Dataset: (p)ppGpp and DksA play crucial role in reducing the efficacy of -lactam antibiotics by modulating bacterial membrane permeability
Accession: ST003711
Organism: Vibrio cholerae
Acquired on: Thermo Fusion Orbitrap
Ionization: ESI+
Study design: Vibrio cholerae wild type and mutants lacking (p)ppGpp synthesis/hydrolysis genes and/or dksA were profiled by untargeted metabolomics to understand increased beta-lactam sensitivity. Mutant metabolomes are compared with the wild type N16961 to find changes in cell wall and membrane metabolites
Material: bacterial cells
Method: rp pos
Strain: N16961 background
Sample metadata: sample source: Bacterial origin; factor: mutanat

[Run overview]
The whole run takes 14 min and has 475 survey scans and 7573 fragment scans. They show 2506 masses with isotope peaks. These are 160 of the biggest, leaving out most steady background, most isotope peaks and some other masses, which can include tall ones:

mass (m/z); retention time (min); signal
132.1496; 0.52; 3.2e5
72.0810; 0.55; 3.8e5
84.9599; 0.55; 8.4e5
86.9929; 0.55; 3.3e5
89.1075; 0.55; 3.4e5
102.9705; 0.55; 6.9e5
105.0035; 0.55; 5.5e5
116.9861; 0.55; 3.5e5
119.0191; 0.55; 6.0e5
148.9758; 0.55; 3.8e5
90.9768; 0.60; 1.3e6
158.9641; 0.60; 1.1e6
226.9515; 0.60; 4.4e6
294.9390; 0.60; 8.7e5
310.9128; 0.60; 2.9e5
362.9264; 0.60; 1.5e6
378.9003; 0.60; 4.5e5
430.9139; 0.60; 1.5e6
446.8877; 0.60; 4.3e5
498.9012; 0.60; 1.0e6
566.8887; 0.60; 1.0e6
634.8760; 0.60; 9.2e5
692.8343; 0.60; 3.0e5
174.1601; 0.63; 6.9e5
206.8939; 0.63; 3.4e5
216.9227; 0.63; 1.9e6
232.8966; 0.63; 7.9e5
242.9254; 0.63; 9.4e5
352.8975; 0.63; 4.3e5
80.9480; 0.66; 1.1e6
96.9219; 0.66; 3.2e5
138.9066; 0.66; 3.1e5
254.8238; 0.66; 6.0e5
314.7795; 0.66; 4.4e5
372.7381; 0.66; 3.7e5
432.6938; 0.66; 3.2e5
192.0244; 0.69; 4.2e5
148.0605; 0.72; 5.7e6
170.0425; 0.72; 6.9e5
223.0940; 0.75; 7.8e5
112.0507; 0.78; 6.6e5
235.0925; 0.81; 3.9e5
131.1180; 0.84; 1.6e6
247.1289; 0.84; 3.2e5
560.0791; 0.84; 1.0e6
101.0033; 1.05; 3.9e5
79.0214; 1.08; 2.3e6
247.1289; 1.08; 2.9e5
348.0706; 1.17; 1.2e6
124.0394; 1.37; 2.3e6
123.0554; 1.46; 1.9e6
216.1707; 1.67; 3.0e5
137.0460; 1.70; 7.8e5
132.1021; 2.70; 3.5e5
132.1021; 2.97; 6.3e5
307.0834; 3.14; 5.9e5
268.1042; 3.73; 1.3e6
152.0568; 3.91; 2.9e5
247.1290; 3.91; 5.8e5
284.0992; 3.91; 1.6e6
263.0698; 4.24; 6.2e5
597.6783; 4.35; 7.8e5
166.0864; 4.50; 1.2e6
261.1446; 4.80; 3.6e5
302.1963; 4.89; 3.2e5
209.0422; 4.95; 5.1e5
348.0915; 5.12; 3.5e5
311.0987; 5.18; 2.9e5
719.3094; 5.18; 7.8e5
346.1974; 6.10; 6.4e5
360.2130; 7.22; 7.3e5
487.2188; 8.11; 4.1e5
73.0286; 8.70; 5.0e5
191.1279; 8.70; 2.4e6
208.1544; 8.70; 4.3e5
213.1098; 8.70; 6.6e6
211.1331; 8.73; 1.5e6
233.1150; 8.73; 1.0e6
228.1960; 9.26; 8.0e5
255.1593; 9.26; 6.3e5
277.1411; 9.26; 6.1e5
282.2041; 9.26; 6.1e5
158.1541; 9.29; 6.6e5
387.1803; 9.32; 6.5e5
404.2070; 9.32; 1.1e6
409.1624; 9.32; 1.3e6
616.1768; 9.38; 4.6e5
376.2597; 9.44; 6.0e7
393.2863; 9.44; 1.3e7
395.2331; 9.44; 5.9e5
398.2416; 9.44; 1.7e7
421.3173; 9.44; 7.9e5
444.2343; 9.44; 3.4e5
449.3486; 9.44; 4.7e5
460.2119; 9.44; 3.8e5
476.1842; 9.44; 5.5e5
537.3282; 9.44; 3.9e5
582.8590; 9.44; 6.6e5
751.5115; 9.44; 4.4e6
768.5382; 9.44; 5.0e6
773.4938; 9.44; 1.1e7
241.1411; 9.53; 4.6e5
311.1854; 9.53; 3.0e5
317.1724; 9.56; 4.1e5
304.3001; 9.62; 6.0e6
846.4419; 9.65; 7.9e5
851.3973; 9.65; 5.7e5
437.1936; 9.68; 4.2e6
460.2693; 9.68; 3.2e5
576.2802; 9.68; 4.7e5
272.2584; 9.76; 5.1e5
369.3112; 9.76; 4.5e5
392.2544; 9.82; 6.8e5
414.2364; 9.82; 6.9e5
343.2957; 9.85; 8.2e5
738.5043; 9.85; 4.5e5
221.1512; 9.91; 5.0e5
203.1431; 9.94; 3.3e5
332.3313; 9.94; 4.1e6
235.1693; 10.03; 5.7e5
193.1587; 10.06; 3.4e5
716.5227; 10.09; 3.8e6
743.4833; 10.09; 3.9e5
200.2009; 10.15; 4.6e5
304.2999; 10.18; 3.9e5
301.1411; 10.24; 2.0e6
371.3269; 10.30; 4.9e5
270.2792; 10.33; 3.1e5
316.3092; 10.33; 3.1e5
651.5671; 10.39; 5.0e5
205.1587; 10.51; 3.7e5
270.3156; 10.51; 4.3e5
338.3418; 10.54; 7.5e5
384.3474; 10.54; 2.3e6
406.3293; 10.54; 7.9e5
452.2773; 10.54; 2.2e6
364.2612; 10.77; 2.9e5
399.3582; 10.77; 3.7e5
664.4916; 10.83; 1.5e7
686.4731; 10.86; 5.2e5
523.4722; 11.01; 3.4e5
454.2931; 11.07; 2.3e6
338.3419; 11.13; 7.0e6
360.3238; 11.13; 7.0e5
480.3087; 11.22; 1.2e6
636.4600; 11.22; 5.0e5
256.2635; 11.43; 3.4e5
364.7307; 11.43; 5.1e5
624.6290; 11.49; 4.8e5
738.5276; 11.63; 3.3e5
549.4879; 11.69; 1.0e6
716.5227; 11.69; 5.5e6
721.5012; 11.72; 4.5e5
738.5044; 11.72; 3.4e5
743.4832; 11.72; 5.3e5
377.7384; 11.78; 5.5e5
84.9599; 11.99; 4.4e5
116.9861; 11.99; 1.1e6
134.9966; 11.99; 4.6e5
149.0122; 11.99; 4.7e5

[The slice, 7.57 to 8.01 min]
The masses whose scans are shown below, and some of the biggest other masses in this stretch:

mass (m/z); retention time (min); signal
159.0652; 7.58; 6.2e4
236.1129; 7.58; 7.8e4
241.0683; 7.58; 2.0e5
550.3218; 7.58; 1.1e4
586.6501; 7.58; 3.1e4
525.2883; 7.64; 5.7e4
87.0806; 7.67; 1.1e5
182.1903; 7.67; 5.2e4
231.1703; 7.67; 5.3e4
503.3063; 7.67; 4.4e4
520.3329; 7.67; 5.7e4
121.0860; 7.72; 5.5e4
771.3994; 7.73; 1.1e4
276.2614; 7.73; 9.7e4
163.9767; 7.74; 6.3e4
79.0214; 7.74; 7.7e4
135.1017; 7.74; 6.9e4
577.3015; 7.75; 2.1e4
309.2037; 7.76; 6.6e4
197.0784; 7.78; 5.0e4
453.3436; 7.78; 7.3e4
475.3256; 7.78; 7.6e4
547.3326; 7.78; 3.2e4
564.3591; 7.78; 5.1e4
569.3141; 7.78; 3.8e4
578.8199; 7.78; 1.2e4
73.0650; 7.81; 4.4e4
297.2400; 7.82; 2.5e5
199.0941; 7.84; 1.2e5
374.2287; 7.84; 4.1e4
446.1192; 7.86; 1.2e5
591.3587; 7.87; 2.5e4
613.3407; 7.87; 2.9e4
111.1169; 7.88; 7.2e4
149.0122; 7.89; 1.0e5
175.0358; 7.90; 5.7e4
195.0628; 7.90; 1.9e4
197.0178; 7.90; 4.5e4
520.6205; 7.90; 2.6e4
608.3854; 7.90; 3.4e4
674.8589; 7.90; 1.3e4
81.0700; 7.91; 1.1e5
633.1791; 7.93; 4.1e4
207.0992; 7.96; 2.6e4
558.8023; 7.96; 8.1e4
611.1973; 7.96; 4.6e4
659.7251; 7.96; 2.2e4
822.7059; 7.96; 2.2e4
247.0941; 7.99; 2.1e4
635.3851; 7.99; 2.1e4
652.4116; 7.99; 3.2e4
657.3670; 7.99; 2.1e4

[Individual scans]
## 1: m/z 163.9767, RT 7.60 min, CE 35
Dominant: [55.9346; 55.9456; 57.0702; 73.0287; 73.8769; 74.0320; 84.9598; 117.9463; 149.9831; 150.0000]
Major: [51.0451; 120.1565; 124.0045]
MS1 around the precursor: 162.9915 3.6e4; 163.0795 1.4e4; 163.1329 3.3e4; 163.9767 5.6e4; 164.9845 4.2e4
Probably not a sample metabolite as such: iron adduct ion, FeC3H8O4+. A better scan would help confirm this.

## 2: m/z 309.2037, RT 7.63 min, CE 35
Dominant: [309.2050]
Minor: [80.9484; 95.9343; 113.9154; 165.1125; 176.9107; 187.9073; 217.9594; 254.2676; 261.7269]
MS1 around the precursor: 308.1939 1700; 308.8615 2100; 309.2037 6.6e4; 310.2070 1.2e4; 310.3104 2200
The ion is C16H30NaO4+. Another ion of the same compound would help confirm this.

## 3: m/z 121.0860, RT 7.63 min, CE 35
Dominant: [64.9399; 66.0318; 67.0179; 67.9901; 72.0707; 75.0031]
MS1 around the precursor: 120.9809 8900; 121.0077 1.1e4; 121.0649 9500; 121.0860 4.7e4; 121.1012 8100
Best ion formula, uncertain: C5H13O3+. Some main peaks are unassigned, so the spectrum may be mixed. The spectrum may be mixed.

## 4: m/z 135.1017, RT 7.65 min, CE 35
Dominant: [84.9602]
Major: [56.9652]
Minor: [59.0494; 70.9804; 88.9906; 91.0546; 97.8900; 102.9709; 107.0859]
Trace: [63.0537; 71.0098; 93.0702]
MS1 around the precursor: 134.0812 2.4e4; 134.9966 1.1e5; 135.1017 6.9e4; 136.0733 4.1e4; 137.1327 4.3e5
Best ion formula, uncertain: C6H15O3+. Some main peaks are unassigned, so the spectrum may be mixed. The spectrum may be mixed.

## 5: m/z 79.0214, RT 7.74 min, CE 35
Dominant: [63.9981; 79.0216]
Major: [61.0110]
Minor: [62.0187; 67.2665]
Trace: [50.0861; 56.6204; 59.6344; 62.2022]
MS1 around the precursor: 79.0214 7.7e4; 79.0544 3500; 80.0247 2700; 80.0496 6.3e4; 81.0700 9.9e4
Dimethyl sulfoxide, C[S+](C)[O-]; C2H6OS, [M+H]+. No standard was run.
Peak assignments: 79.0216: C2H7OS+ (precursor) | 61.0110: C2H5S+ (loss of H2O)
Ranked candidates for C2H6OS [M+H]+: 90% Dimethyl sulfoxide, C[S+](C)[O-] | 10% not listed

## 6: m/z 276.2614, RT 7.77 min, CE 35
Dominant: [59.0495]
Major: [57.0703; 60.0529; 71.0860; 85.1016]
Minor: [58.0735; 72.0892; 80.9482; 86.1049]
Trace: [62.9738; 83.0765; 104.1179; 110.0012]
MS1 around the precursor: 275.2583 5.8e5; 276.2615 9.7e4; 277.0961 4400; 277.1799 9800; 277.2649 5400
C16H35O3+; most likely C16H34O3 as [M+H]+. No structure assigned. What was isolated is the M+1 isotope of that ion.

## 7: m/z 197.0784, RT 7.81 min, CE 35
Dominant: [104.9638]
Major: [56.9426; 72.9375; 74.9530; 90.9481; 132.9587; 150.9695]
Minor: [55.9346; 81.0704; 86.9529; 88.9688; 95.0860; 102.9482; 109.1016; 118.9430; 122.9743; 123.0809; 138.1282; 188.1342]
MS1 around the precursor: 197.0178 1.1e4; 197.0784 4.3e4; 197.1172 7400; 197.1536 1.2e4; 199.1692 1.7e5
Likely inorganic or metal-containing ion.

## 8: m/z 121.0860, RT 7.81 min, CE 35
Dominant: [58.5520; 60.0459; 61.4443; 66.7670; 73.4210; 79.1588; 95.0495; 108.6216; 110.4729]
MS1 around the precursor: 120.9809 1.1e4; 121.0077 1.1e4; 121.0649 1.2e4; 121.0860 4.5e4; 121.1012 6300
Best ion formula, uncertain: C5H13O3+. A better scan would help confirm this. Some main peaks are unassigned, so the spectrum may be mixed. The spectrum may be mixed.

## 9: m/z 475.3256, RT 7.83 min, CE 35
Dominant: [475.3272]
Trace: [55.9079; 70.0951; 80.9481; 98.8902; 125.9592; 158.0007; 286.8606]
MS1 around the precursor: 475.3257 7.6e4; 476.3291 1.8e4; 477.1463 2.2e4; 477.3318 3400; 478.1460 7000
The ion is C24H44N4NaO4+. Another ion of the same compound would help confirm this.

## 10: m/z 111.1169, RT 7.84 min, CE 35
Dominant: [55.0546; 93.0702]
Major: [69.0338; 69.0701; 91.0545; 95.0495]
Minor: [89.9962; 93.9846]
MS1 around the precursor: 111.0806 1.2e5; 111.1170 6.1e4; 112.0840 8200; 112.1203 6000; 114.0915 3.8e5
The ion is C8H15+. The spectrum may be mixed.

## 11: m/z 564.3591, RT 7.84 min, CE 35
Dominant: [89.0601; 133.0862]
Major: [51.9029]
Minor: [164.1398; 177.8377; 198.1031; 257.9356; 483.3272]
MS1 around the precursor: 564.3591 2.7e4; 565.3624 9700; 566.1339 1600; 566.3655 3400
[M+NH4]+ of C24H50O13, probably dodecaethylene glycol, OCCOCCOCCOCCOCCOCCOCCOCCOCCOCCOCCOCCO.
Peak assignments: 133.0862: C6H13O3+ (*CCOCCOCCO) | 89.0601: C4H9O2+ (*CCOCCO)
Ranked candidates for C24H50O13 [M+NH4]+: 76% dodecaethylene glycol, OCCOCCOCCOCCOCCOCCOCCOCCOCCOCCOCCOCCO | 24% not listed

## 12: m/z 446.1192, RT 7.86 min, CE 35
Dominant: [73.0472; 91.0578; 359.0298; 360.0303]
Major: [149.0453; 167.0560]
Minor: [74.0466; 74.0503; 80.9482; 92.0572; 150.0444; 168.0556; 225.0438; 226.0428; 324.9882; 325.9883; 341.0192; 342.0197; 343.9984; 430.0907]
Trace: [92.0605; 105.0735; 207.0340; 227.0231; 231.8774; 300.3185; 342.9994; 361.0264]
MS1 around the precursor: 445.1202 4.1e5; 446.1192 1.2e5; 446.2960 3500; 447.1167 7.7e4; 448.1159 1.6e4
Likely siloxane background ion.

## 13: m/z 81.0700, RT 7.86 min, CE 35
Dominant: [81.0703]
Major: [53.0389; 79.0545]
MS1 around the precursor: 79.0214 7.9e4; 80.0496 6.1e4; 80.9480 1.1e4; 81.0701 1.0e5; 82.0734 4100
The ion is C6H9+. May be an in-source fragment.

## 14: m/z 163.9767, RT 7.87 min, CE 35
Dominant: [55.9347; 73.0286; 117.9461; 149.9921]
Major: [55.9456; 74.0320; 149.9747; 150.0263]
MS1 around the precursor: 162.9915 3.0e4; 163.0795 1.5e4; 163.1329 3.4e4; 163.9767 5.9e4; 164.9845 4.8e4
Probably not a sample metabolite as such: iron adduct ion, FeC4H7NONa+.

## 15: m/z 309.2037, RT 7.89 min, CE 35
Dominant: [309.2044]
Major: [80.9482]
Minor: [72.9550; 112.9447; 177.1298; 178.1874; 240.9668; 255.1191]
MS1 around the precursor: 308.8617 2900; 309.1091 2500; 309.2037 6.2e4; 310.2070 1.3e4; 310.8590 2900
The ion is C16H30NaO4+. Another ion of the same compound would help confirm this.

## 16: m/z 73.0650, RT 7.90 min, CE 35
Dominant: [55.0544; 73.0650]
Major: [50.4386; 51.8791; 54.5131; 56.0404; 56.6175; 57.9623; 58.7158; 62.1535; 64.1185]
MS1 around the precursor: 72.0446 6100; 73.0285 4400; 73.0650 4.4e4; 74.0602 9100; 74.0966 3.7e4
C4H9O+; most likely C4H8O as [M+H]+. No structure assigned. Some main peaks are unassigned, so the spectrum may be mixed.

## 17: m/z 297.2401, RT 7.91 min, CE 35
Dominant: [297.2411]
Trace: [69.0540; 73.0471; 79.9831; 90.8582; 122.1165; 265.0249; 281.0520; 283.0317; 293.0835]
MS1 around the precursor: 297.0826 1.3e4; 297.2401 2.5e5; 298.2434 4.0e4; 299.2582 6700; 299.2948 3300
Likely siloxane background ion. A better scan would help confirm this.

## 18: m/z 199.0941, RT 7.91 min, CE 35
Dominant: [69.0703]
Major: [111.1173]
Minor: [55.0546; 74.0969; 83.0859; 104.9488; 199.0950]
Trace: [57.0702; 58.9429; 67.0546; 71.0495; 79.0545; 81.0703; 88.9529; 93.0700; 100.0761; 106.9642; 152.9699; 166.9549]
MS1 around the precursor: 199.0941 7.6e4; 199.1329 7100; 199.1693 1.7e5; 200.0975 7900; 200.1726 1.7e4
C8H16NaO4+; most likely C8H16O4 as [M+Na]+. No structure assigned. Another ion of the same compound would help confirm this. The spectrum may be mixed.
Peak assignments: 199.0950: C8H16NaO4+ (precursor) | 83.0859: C6H11+ (loss of C2H5NaO4) | 69.0703: C5H9+ (loss of C3H7NaO4) | 57.0702: C4H9+ (loss of C4H7NaO4) | 55.0546: C4H7+ (loss of C4H9NaO4)

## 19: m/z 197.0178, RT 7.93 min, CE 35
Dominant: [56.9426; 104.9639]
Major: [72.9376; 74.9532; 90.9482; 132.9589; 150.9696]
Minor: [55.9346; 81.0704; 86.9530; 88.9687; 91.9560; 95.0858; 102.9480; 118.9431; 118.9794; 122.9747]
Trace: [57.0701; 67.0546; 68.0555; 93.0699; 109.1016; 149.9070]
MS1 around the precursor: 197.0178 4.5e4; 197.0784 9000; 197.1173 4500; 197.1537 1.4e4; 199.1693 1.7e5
The ion is C6H10N2NaS2+. Another ion of the same compound would help confirm this. Some main peaks are unassigned, so the spectrum may be mixed.

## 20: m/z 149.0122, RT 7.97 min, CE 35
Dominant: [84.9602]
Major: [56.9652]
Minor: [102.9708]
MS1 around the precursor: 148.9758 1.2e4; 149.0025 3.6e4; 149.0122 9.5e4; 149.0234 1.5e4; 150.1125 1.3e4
Probably not a sample metabolite as such: calcium adduct ion, CaC3H9O4+.

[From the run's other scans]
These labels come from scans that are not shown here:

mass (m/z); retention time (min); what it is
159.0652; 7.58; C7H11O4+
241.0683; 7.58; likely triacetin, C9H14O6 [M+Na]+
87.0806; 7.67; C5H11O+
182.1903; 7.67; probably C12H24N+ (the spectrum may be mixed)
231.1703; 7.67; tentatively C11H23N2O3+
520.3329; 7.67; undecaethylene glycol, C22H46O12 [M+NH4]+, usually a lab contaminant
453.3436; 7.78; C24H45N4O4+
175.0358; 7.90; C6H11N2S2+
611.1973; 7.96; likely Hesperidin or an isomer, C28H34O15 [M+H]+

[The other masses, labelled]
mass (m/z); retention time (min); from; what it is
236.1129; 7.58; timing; probably [M+NH4]+ of the molecule that gives 241.0683 (likely triacetin)
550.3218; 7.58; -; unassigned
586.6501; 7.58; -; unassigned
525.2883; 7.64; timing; probably [M+Na]+ of the molecule that gives 520.3329 (undecaethylene glycol), usually a lab contaminant
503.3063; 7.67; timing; probably [M+H]+ of the molecule that gives 520.3329 (undecaethylene glycol), usually a lab contaminant
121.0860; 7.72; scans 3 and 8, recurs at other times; tentatively C5H13O3+ (the spectrum may be mixed) (perhaps background, or a peak's tail)
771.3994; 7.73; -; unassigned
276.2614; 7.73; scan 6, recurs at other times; perhaps an isotope peak of C16H35O3+ (perhaps background, or a peak's tail)
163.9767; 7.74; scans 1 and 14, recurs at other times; probably an iron adduct ion (perhaps background, or a peak's tail)
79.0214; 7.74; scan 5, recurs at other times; Dimethyl sulfoxide, C2H6OS [M+H]+, usually a lab contaminant (perhaps background, or a peak's tail)
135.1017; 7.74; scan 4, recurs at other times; tentatively C6H15O3+ (the spectrum may be mixed) (perhaps background, or a peak's tail)
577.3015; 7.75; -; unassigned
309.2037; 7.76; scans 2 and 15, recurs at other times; probably C16H30NaO4+ (perhaps background, or a peak's tail)
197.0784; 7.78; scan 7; probably an inorganic or metal-containing ion
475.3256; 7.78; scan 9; probably C24H44N4NaO4+
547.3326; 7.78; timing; probably [M+H]+ of the molecule that gives 564.3591 (likely dodecaethylene glycol), usually a lab contaminant
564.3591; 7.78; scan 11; likely dodecaethylene glycol, C24H50O13 [M+NH4]+, usually a lab contaminant
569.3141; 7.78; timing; probably [M+Na]+ of the molecule that gives 564.3591 (likely dodecaethylene glycol), usually a lab contaminant
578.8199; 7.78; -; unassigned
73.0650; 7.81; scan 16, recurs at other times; probably C4H8O [M+H]+ (the spectrum may be mixed) (perhaps background, or a peak's tail)
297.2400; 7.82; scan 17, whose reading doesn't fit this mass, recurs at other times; unassigned (perhaps background, or a peak's tail)
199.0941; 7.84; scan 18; probably C8H16O4 [M+Na]+ (the spectrum may be mixed)
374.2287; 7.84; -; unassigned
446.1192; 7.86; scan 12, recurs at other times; probably a siloxane background ion (perhaps background, or a peak's tail)
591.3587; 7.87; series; probably an ethoxylated polymer, one of a series 44.026 Da apart in neutral mass
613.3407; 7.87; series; probably an ethoxylated polymer, one of a series 44.026 Da apart in neutral mass
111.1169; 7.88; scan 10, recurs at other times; probably C8H15+ (the spectrum may be mixed) (perhaps background, or a peak's tail)
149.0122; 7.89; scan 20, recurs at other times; probably a calcium adduct ion (perhaps background, or a peak's tail)
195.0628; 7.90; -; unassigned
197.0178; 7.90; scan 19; probably C6H10N2NaS2+ (the spectrum may be mixed)
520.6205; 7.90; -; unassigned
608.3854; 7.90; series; probably an ethoxylated polymer, one of a series 44.026 Da apart in neutral mass
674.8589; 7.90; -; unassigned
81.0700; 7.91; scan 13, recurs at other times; probably C6H9+ (perhaps background, or a peak's tail)
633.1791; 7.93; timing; probably [M+Na]+ of the molecule that gives 611.1973 (likely Hesperidin or an isomer)
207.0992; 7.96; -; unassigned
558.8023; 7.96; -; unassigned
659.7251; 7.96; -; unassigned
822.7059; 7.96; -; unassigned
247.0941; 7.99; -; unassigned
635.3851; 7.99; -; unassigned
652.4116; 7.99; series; probably an ethoxylated polymer, one of a series 44.026 Da apart in neutral mass
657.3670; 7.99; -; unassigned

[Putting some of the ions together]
- At 7.58 min, 2 masses probably come from one molecule, likely triacetin (C9H14O6): 241.0683 [M+Na]+ and 236.1129 [M+NH4]+.
- At 7.67 min, 3 masses probably come from one molecule, undecaethylene glycol (C22H46O12), usually a lab contaminant: 520.3329 [M+NH4]+, 503.3063 [M+H]+ and 525.2883 [M+Na]+.
- At 7.78 min, 3 masses probably come from one molecule, likely dodecaethylene glycol (C24H50O13), usually a lab contaminant: 564.3591 [M+NH4]+, 547.3326 [M+H]+ and 569.3141 [M+Na]+.
- At 7.96 min, 2 masses probably come from one molecule, likely Hesperidin or an isomer (C28H34O15): 611.1973 [M+H]+ and 633.1791 [M+Na]+.